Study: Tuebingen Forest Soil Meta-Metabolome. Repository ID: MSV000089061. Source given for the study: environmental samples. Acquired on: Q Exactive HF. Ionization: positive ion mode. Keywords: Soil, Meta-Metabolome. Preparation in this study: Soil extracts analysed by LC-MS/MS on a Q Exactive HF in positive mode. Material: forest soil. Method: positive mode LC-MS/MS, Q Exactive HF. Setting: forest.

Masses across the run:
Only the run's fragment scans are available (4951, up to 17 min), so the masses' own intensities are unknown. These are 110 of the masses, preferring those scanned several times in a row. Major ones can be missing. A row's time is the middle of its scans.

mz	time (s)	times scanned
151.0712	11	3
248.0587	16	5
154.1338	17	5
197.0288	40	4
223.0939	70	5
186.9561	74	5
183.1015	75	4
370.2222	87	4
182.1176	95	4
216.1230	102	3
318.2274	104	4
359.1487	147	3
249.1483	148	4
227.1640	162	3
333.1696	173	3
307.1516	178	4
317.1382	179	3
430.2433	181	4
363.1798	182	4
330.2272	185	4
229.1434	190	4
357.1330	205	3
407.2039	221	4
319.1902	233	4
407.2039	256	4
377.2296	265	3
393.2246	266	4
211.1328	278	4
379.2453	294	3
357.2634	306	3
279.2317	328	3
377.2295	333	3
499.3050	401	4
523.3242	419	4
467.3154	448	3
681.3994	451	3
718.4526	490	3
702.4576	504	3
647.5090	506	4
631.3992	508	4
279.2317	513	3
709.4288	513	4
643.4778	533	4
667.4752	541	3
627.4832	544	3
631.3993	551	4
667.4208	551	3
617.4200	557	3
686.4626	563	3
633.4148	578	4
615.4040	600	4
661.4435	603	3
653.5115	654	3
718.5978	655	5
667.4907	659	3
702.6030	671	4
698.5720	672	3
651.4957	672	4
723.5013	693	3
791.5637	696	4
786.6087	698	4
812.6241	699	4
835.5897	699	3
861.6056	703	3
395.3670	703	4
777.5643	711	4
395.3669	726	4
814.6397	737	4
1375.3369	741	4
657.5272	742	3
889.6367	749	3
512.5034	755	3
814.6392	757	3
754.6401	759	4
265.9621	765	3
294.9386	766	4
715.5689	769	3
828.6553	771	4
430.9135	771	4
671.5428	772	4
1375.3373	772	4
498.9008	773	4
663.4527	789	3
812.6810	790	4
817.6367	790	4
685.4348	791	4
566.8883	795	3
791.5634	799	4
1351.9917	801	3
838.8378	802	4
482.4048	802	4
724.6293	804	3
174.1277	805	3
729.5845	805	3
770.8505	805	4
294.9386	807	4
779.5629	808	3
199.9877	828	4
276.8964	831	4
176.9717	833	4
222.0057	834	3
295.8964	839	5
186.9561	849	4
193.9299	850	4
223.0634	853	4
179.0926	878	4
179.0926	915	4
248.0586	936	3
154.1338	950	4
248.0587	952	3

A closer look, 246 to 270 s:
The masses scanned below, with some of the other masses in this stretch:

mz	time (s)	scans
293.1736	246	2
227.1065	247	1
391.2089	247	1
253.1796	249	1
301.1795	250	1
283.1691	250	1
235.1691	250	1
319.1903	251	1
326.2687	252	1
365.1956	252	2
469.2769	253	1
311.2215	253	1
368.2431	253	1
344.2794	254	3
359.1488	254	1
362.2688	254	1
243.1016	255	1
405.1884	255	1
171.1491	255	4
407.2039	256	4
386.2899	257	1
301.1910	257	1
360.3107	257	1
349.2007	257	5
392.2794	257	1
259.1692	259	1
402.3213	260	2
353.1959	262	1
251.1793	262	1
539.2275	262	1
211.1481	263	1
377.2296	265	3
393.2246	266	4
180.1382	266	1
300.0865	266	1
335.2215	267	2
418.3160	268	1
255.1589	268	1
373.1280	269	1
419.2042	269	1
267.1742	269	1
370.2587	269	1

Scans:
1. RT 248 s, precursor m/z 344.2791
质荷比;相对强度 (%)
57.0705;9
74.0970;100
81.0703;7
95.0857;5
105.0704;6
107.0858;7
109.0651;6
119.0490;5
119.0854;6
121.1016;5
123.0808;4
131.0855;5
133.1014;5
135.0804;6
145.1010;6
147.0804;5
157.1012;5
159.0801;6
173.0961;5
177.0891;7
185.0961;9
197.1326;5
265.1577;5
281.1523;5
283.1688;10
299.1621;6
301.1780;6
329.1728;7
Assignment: The ion is C19H38NO4+. Another ion of the same compound would help confirm this.
Peak formulas, by exact mass: m/z 173.0961 C12H13O+ | m/z 159.0801 C11H11O+ | m/z 147.0804 C10H11O+ | m/z 135.0804 C9H11O+ | m/z 123.0808 C8H11O+ | m/z 119.0854 C9H11+ | m/z 119.0490 C8H7O+ | m/z 109.0651 C7H9O+ | m/z 107.0858 C8H11+ | m/z 105.0704 C8H9+ | m/z 95.0857 C7H11+ | m/z 81.0703 C6H9+ | m/z 74.0970 C4H12N+ | m/z 57.0705 C4H9+

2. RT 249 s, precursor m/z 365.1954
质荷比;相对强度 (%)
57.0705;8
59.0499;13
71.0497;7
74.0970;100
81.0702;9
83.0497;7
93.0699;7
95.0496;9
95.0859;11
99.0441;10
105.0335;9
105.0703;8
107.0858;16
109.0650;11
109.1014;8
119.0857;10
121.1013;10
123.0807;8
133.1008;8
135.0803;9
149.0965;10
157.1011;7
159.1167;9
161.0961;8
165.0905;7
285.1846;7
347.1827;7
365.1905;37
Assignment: C20H29O6+; most likely C20H28O6 as [M+H]+. No structure assigned.

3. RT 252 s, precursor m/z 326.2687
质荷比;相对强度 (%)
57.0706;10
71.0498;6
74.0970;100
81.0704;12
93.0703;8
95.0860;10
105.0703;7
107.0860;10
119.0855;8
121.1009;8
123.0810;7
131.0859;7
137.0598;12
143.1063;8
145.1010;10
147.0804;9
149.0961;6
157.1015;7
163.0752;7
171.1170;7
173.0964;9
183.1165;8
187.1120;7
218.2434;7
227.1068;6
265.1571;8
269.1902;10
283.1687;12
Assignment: The ion is C19H36NO3+.
Peak formulas, by exact mass: m/z 173.0964 C12H13O+ | m/z 163.0752 C10H11O2+ | m/z 147.0804 C10H11O+ | m/z 143.1063 C8H15O2+ loss of C11H21NO | m/z 137.0598 C8H9O2+ | m/z 123.0810 C8H11O+ | m/z 119.0855 C9H11+ | m/z 107.0860 C8H11+ | m/z 105.0703 C8H9+ | m/z 95.0860 C7H11+ | m/z 93.0703 C7H9+ | m/z 81.0704 C6H9+ | m/z 74.0970 C4H12N+ | m/z 71.0498 C4H7O+ | m/z 57.0706 C4H9+

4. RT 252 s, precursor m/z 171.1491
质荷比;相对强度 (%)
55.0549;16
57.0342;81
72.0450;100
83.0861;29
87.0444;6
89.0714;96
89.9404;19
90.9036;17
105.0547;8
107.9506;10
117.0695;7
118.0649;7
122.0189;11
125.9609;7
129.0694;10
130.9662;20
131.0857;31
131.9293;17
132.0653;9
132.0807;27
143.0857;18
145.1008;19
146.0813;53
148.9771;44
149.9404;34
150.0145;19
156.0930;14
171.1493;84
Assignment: C9H19N2O+; most likely C9H18N2O as [M+H]+. No structure assigned.

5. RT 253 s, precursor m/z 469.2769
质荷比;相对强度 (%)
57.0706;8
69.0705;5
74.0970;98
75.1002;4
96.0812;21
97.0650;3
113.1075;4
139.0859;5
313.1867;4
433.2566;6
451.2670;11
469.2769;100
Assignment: [M+H]+ of C21H36N6O6, probably O=C(O)CCCCCNc1nc(NCCCCCC(=O)O)nc(NCCCCCC(=O)O)n1.
Peak formulas, by exact mass: m/z 469.2769 precursor | m/z 451.2670 C21H35N6O5+ loss of H2O | m/z 433.2566 C21H33N6O4+ loss of 2 H2O | m/z 139.0859 C7H11N2O+ | m/z 113.1075 C6H13N2+ | m/z 96.0812 C6H10N+ | m/z 74.0970 C4H12N+ | m/z 69.0705 C5H9+ | m/z 57.0706 C4H9+
Candidates for C21H36N6O6 [M+H]+, with the chance of each: O=C(O)CCCCCNc1nc(NCCCCCC(=O)O)nc(NCCCCCC(=O)O)n1 73% | not listed 27%

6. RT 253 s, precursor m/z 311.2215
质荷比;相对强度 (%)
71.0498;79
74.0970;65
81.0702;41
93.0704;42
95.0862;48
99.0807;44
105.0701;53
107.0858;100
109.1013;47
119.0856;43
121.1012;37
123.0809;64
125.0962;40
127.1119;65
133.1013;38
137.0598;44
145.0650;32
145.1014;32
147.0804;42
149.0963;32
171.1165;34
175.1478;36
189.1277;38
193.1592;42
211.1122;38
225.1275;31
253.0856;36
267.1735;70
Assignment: C18H31O4+; most likely C18H30O4 as [M+H]+. No structure assigned.
Peak formulas, by exact mass: m/z 193.1592 C13H21O+ loss of C5H10O3 | m/z 175.1478 C13H19+ loss of C5H12O4 | m/z 147.0804 C10H11O+ | m/z 145.0650 C10H9O+ | m/z 137.0598 C8H9O2+ loss of C10H22O2 | m/z 127.1119 C8H15O+ loss of C10H16O3 | m/z 125.0962 C8H13O+ loss of C10H18O3 | m/z 123.0809 C8H11O+ loss of C10H20O3 | m/z 119.0856 C9H11+ loss of C9H20O4 | m/z 109.1013 C8H13+ | m/z 107.0858 C8H11+ | m/z 105.0701 C8H9+ | m/z 99.0807 C6H11O+ | m/z 95.0862 C7H11+ | m/z 93.0704 C7H9+ | m/z 81.0702 C6H9+ | m/z 71.0498 C4H7O+
Candidates for C18H30O4 [M+H]+, with the chance of each: Sterebin A, CC(=O)C=CC1C(C)(O)C(O)C(O)C2C(C)(C)CCCC21C 22% | not listed 78%

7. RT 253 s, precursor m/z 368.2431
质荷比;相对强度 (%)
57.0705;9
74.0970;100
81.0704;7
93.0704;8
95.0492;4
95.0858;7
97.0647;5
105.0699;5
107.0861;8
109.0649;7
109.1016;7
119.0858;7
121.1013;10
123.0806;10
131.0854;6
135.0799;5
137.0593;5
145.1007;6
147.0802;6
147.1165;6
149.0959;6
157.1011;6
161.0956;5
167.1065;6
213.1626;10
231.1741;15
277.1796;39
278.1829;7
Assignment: Best ion formula, uncertain: C20H34NO5+.
Peak formulas, by exact mass: m/z 277.1796 C17H25O3+ loss of C3H9NO2 | m/z 231.1741 C16H23O+ loss of C4H11NO4 | m/z 167.1065 C10H15O2+ | m/z 161.0956 C11H13O+ | m/z 147.0802 C10H11O+ | m/z 137.0593 C8H9O2+ | m/z 135.0799 C9H11O+ | m/z 123.0806 C8H11O+ | m/z 119.0858 C9H11+ | m/z 109.1016 C8H13+ | m/z 109.0649 C7H9O+ | m/z 107.0861 C8H11+ | m/z 105.0699 C8H9+ | m/z 97.0647 C6H9O+ | m/z 95.0858 C7H11+ | m/z 95.0492 C6H7O+ | m/z 93.0704 C7H9+ | m/z 81.0704 C6H9+ | m/z 74.0970 C4H12N+ | m/z 57.0705 C4H9+

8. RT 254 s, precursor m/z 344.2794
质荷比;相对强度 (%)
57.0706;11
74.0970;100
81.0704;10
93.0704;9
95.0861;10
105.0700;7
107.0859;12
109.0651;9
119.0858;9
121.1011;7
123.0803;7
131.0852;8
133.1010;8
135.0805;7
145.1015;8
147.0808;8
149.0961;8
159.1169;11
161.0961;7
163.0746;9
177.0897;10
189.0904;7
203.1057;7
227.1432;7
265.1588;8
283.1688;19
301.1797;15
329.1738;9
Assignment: The ion is C19H38NO4+. Another ion of the same compound would help confirm this.
Peak formulas, by exact mass: m/z 163.0746 C10H11O2+ | m/z 161.0961 C11H13O+ | m/z 147.0808 C10H11O+ | m/z 135.0805 C9H11O+ | m/z 123.0803 C8H11O+ | m/z 119.0858 C9H11+ | m/z 109.0651 C7H9O+ | m/z 107.0859 C8H11+ | m/z 105.0700 C8H9+ | m/z 95.0861 C7H11+ | m/z 93.0704 C7H9+ | m/z 81.0704 C6H9+ | m/z 74.0970 C4H12N+ | m/z 57.0706 C4H9+

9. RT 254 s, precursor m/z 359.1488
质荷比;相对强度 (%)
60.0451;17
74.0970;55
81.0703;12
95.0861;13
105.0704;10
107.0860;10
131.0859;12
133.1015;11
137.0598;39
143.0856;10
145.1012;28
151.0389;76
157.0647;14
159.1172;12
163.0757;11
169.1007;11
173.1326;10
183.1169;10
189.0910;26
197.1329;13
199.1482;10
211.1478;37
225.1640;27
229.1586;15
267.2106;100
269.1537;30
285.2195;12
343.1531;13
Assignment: C20H23O6+; most likely C20H22O6 as [M+H]+. No structure assigned.
Peak formulas, by exact mass: m/z 269.1537 C18H21O2+ loss of C2H2O4 | m/z 229.1586 C16H21O+ loss of C4H2O5 | m/z 225.1640 C17H21+ loss of C3H2O6 | m/z 211.1478 C16H19+ loss of C4H4O6 | m/z 199.1482 C15H19+ loss of C5H4O6 | m/z 197.1329 C15H17+ loss of C5H6O6 | m/z 189.0910 C12H13O2+ loss of C8H10O4 | m/z 183.1169 C14H15+ loss of C6H8O6 | m/z 169.1007 C13H13+ loss of C7H10O6 | m/z 163.0757 C10H11O2+ loss of C10H12O4 | m/z 157.0647 C11H9O+ | m/z 151.0389 C8H7O3+ | m/z 143.0856 C11H11+ | m/z 137.0598 C8H9O2+ | m/z 107.0860 C8H11+ | m/z 105.0704 C8H9+ | m/z 95.0861 C7H11+ | m/z 81.0703 C6H9+

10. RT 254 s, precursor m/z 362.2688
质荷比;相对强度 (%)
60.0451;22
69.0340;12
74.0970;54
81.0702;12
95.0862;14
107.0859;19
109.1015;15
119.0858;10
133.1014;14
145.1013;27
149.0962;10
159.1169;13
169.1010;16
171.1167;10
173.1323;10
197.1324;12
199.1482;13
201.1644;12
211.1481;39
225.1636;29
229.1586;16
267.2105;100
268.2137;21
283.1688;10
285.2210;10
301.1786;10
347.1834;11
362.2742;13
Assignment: The ion is C22H36NO3+.
Peak formulas, by exact mass: m/z 285.2210 C20H29O+ loss of C2H7NO2 | m/z 267.2105 C20H27+ | m/z 229.1586 C16H21O+ loss of C6H15NO2 | m/z 201.1644 C15H21+ loss of C7H15NO3 | m/z 199.1482 C15H19+ loss of C7H17NO3 | m/z 197.1324 C15H17+ | m/z 169.1010 C13H13+ | m/z 119.0858 C9H11+ | m/z 109.1015 C8H13+ | m/z 107.0859 C8H11+ | m/z 95.0862 C7H11+ | m/z 81.0702 C6H9+ | m/z 69.0340 C4H5O+

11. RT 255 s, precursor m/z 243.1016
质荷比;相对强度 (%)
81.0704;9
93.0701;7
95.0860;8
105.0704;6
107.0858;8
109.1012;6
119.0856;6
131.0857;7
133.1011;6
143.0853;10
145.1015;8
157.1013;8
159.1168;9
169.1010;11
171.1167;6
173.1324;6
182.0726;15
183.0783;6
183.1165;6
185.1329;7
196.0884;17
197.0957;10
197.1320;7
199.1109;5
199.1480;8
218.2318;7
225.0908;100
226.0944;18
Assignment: The ion is C15H15O3+.
Peak formulas, by exact mass: m/z 225.0908 C15H13O2+ loss of H2O | m/z 197.0957 C14H13O+ loss of CH2O2 | m/z 196.0884 C14H12O+• | m/z 182.0726 C13H10O+• | m/z 169.1010 C13H13+ loss of C2H2O3 | m/z 143.0853 C11H11+ loss of C4H4O3 | m/z 119.0856 C9H11+ loss of C6H4O3 | m/z 107.0858 C8H11+ loss of C7H4O3 | m/z 105.0704 C8H9+ loss of C7H6O3 | m/z 95.0860 C7H11+ loss of C8H4O3 | m/z 93.0701 C7H9+ loss of C8H6O3 | m/z 81.0704 C6H9+ loss of C9H6O3

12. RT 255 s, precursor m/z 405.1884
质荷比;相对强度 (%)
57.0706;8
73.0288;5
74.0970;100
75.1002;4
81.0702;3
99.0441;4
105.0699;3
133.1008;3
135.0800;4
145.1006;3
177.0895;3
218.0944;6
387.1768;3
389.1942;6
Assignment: Best ion formula, uncertain: C20H30NaO7+. Much of the strong signal is not assigned to this ion.

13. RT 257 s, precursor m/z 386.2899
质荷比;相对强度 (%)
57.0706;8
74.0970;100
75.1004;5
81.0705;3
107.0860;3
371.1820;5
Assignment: Best ion formula, uncertain: C21H40NO5+.
Peak formulas, by exact mass: m/z 57.0706 C4H9+

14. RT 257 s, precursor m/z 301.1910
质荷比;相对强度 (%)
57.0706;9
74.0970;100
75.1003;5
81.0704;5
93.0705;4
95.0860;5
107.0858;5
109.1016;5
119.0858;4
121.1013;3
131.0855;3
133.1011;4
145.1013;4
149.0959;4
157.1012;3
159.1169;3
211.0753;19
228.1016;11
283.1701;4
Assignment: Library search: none. No confident formula. Fragments with one fitting formula: 109.1016 C8H13+, 95.0860 C7H11+.

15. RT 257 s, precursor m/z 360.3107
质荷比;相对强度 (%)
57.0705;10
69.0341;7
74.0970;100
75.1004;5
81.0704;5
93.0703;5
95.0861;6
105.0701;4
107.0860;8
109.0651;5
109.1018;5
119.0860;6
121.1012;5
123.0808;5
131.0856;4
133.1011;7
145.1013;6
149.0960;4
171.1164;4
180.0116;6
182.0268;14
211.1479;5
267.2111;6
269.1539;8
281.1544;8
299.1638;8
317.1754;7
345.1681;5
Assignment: Best ion formula, uncertain: C20H42NO4+.
Peak formulas, by exact mass: m/z 123.0808 C8H11O+ | m/z 119.0860 C9H11+ | m/z 109.1018 C8H13+ | m/z 109.0651 C7H9O+ | m/z 107.0860 C8H11+ | m/z 105.0701 C8H9+ | m/z 95.0861 C7H11+ | m/z 93.0703 C7H9+ | m/z 81.0704 C6H9+ | m/z 74.0970 C4H12N+ | m/z 69.0341 C4H5O+ | m/z 57.0705 C4H9+

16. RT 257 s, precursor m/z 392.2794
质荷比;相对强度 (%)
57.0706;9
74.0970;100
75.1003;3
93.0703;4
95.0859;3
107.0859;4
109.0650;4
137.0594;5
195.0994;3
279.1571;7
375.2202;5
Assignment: The ion is C23H38NO4+.
Peak formulas, by exact mass: m/z 137.0594 C8H9O2+ | m/z 107.0859 C8H11+ | m/z 74.0970 C4H12N+ | m/z 57.0706 C4H9+

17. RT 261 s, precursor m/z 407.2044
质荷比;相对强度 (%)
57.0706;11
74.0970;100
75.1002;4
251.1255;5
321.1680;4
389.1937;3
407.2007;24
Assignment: C20H32NaO7+; most likely C20H32O7 as [M+Na]+. No structure assigned. Much of the strong signal is not assigned to this ion.

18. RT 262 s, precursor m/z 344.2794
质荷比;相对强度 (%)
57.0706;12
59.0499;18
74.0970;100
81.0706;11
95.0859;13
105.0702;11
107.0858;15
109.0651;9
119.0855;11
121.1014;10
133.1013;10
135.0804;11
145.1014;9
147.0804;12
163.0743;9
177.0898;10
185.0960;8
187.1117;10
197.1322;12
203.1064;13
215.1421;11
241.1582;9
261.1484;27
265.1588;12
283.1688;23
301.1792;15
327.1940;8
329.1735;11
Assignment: Best ion formula, uncertain: C19H38NO4+. Another ion of the same compound would help confirm this.
Peak formulas, by exact mass: m/z 187.1117 C13H15O+ | m/z 147.0804 C10H11O+ | m/z 135.0804 C9H11O+ | m/z 119.0855 C9H11+ | m/z 109.0651 C7H9O+ | m/z 107.0858 C8H11+ | m/z 105.0702 C8H9+ | m/z 95.0859 C7H11+ | m/z 81.0706 C6H9+ | m/z 74.0970 C4H12N+ | m/z 59.0499 C3H7O+ | m/z 57.0706 C4H9+

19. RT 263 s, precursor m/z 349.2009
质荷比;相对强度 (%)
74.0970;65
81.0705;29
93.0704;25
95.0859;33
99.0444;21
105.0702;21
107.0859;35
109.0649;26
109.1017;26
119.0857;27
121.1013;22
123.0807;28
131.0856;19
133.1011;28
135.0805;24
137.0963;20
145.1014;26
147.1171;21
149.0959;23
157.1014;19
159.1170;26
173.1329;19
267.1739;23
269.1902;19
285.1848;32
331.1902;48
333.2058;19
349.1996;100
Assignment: C20H29O5+; most likely C20H28O5 as [M+H]+. No structure assigned.
Peak formulas, by exact mass: m/z 349.1996 precursor | m/z 331.1902 C20H27O4+ loss of H2O | m/z 285.1848 C19H25O2+ loss of CH2O2 + H2O | m/z 269.1902 C19H25O+ loss of CH4O4 | m/z 267.1739 C19H23O+ | m/z 137.0963 C9H13O+ | m/z 135.0805 C9H11O+ | m/z 123.0807 C8H11O+ | m/z 119.0857 C9H11+ | m/z 109.1017 C8H13+ | m/z 109.0649 C7H9O+ | m/z 107.0859 C8H11+ | m/z 105.0702 C8H9+ | m/z 99.0444 C5H7O2+ | m/z 95.0859 C7H11+ | m/z 93.0704 C7H9+ | m/z 81.0705 C6H9+

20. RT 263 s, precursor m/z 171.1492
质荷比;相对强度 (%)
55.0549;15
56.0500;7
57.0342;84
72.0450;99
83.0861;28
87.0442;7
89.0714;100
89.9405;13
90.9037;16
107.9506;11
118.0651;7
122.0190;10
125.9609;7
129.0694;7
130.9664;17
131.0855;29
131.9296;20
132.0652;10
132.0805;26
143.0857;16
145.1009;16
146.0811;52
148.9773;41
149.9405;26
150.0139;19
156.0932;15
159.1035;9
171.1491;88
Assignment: C9H19N2O+; most likely C9H18N2O as [M+H]+. No structure assigned.

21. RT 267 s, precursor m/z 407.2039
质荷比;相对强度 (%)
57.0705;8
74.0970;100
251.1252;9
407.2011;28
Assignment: C20H32NaO7+; most likely C20H32O7 as [M+Na]+. No structure assigned. Much of the strong signal is not assigned to this ion.

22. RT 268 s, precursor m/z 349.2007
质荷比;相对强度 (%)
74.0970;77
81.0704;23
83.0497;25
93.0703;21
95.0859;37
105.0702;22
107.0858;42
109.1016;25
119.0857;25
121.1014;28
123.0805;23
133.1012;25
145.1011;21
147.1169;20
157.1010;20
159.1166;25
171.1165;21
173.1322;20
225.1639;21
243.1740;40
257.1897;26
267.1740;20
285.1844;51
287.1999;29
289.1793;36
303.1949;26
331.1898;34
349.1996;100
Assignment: C20H29O5+; most likely C20H28O5 as [M+H]+. No structure assigned.
Peak formulas, by exact mass: m/z 349.1996 precursor | m/z 303.1949 C19H27O3+ loss of CH2O2 | m/z 289.1793 C18H25O3+ loss of C2H4O2 | m/z 285.1844 C19H25O2+ loss of CH2O2 + H2O | m/z 267.1740 C19H23O+ | m/z 257.1897 C18H25O+ loss of C2H4O4 | m/z 243.1740 C17H23O+ loss of C3H6O4 | m/z 225.1639 C17H21+ loss of C3H8O5 | m/z 123.0805 C8H11O+ | m/z 119.0857 C9H11+ | m/z 109.1016 C8H13+ | m/z 107.0858 C8H11+ | m/z 105.0702 C8H9+ | m/z 95.0859 C7H11+ | m/z 93.0703 C7H9+ | m/z 83.0497 C5H7O+ | m/z 81.0704 C6H9+

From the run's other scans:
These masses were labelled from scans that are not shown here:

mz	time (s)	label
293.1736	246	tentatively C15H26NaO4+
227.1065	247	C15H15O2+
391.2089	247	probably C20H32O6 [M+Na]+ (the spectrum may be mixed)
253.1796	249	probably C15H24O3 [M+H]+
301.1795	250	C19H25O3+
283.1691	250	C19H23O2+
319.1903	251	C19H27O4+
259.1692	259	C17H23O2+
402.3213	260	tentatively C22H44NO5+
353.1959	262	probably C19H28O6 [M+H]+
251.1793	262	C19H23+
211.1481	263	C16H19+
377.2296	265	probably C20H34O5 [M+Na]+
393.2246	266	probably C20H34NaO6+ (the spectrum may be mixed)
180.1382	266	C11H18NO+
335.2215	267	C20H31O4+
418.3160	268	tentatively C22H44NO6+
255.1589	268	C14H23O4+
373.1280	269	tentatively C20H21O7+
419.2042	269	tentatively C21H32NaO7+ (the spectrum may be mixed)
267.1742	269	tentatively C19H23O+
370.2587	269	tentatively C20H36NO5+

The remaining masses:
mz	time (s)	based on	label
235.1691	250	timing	probably [M+H-H2O]+ of the molecule that gives 253.1796 (C15H24O3)
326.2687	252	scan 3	C19H36NO3+
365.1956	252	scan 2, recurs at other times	probably C20H28O6 [M+H]+ (perhaps background, or a peak's tail)
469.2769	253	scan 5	likely O=C(O)CCCCCNc1nc(NCCCCCC(=O)O)nc(NCCCCCC(=O)O)n1, C21H36N6O6 [M+H]+, usually a lab contaminant
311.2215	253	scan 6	probably C18H30O4 [M+H]+
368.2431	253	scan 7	tentatively C20H34NO5+
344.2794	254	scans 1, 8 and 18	probably C19H38NO4+
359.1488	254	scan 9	probably C20H22O6 [M+H]+
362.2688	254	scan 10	C22H36NO3+
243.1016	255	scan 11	C15H15O3+
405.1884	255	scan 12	tentatively C20H30NaO7+ (the spectrum may be mixed)
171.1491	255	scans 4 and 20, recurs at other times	probably C9H18N2O [M+H]+ (perhaps background, or a peak's tail)
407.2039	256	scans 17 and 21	probably C20H32O7 [M+Na]+ (the spectrum may be mixed)
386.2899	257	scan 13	tentatively C21H40NO5+
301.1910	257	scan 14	unassigned
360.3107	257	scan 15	tentatively C20H42NO4+
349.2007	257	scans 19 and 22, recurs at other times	probably C20H28O5 [M+H]+ (perhaps background, or a peak's tail)
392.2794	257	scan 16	C23H38NO4+
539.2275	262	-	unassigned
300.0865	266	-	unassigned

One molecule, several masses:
- At 249 s, 2 masses probably come from one molecule, C15H24O3: 253.1796 [M+H]+ and 235.1691 [M+H-H2O]+.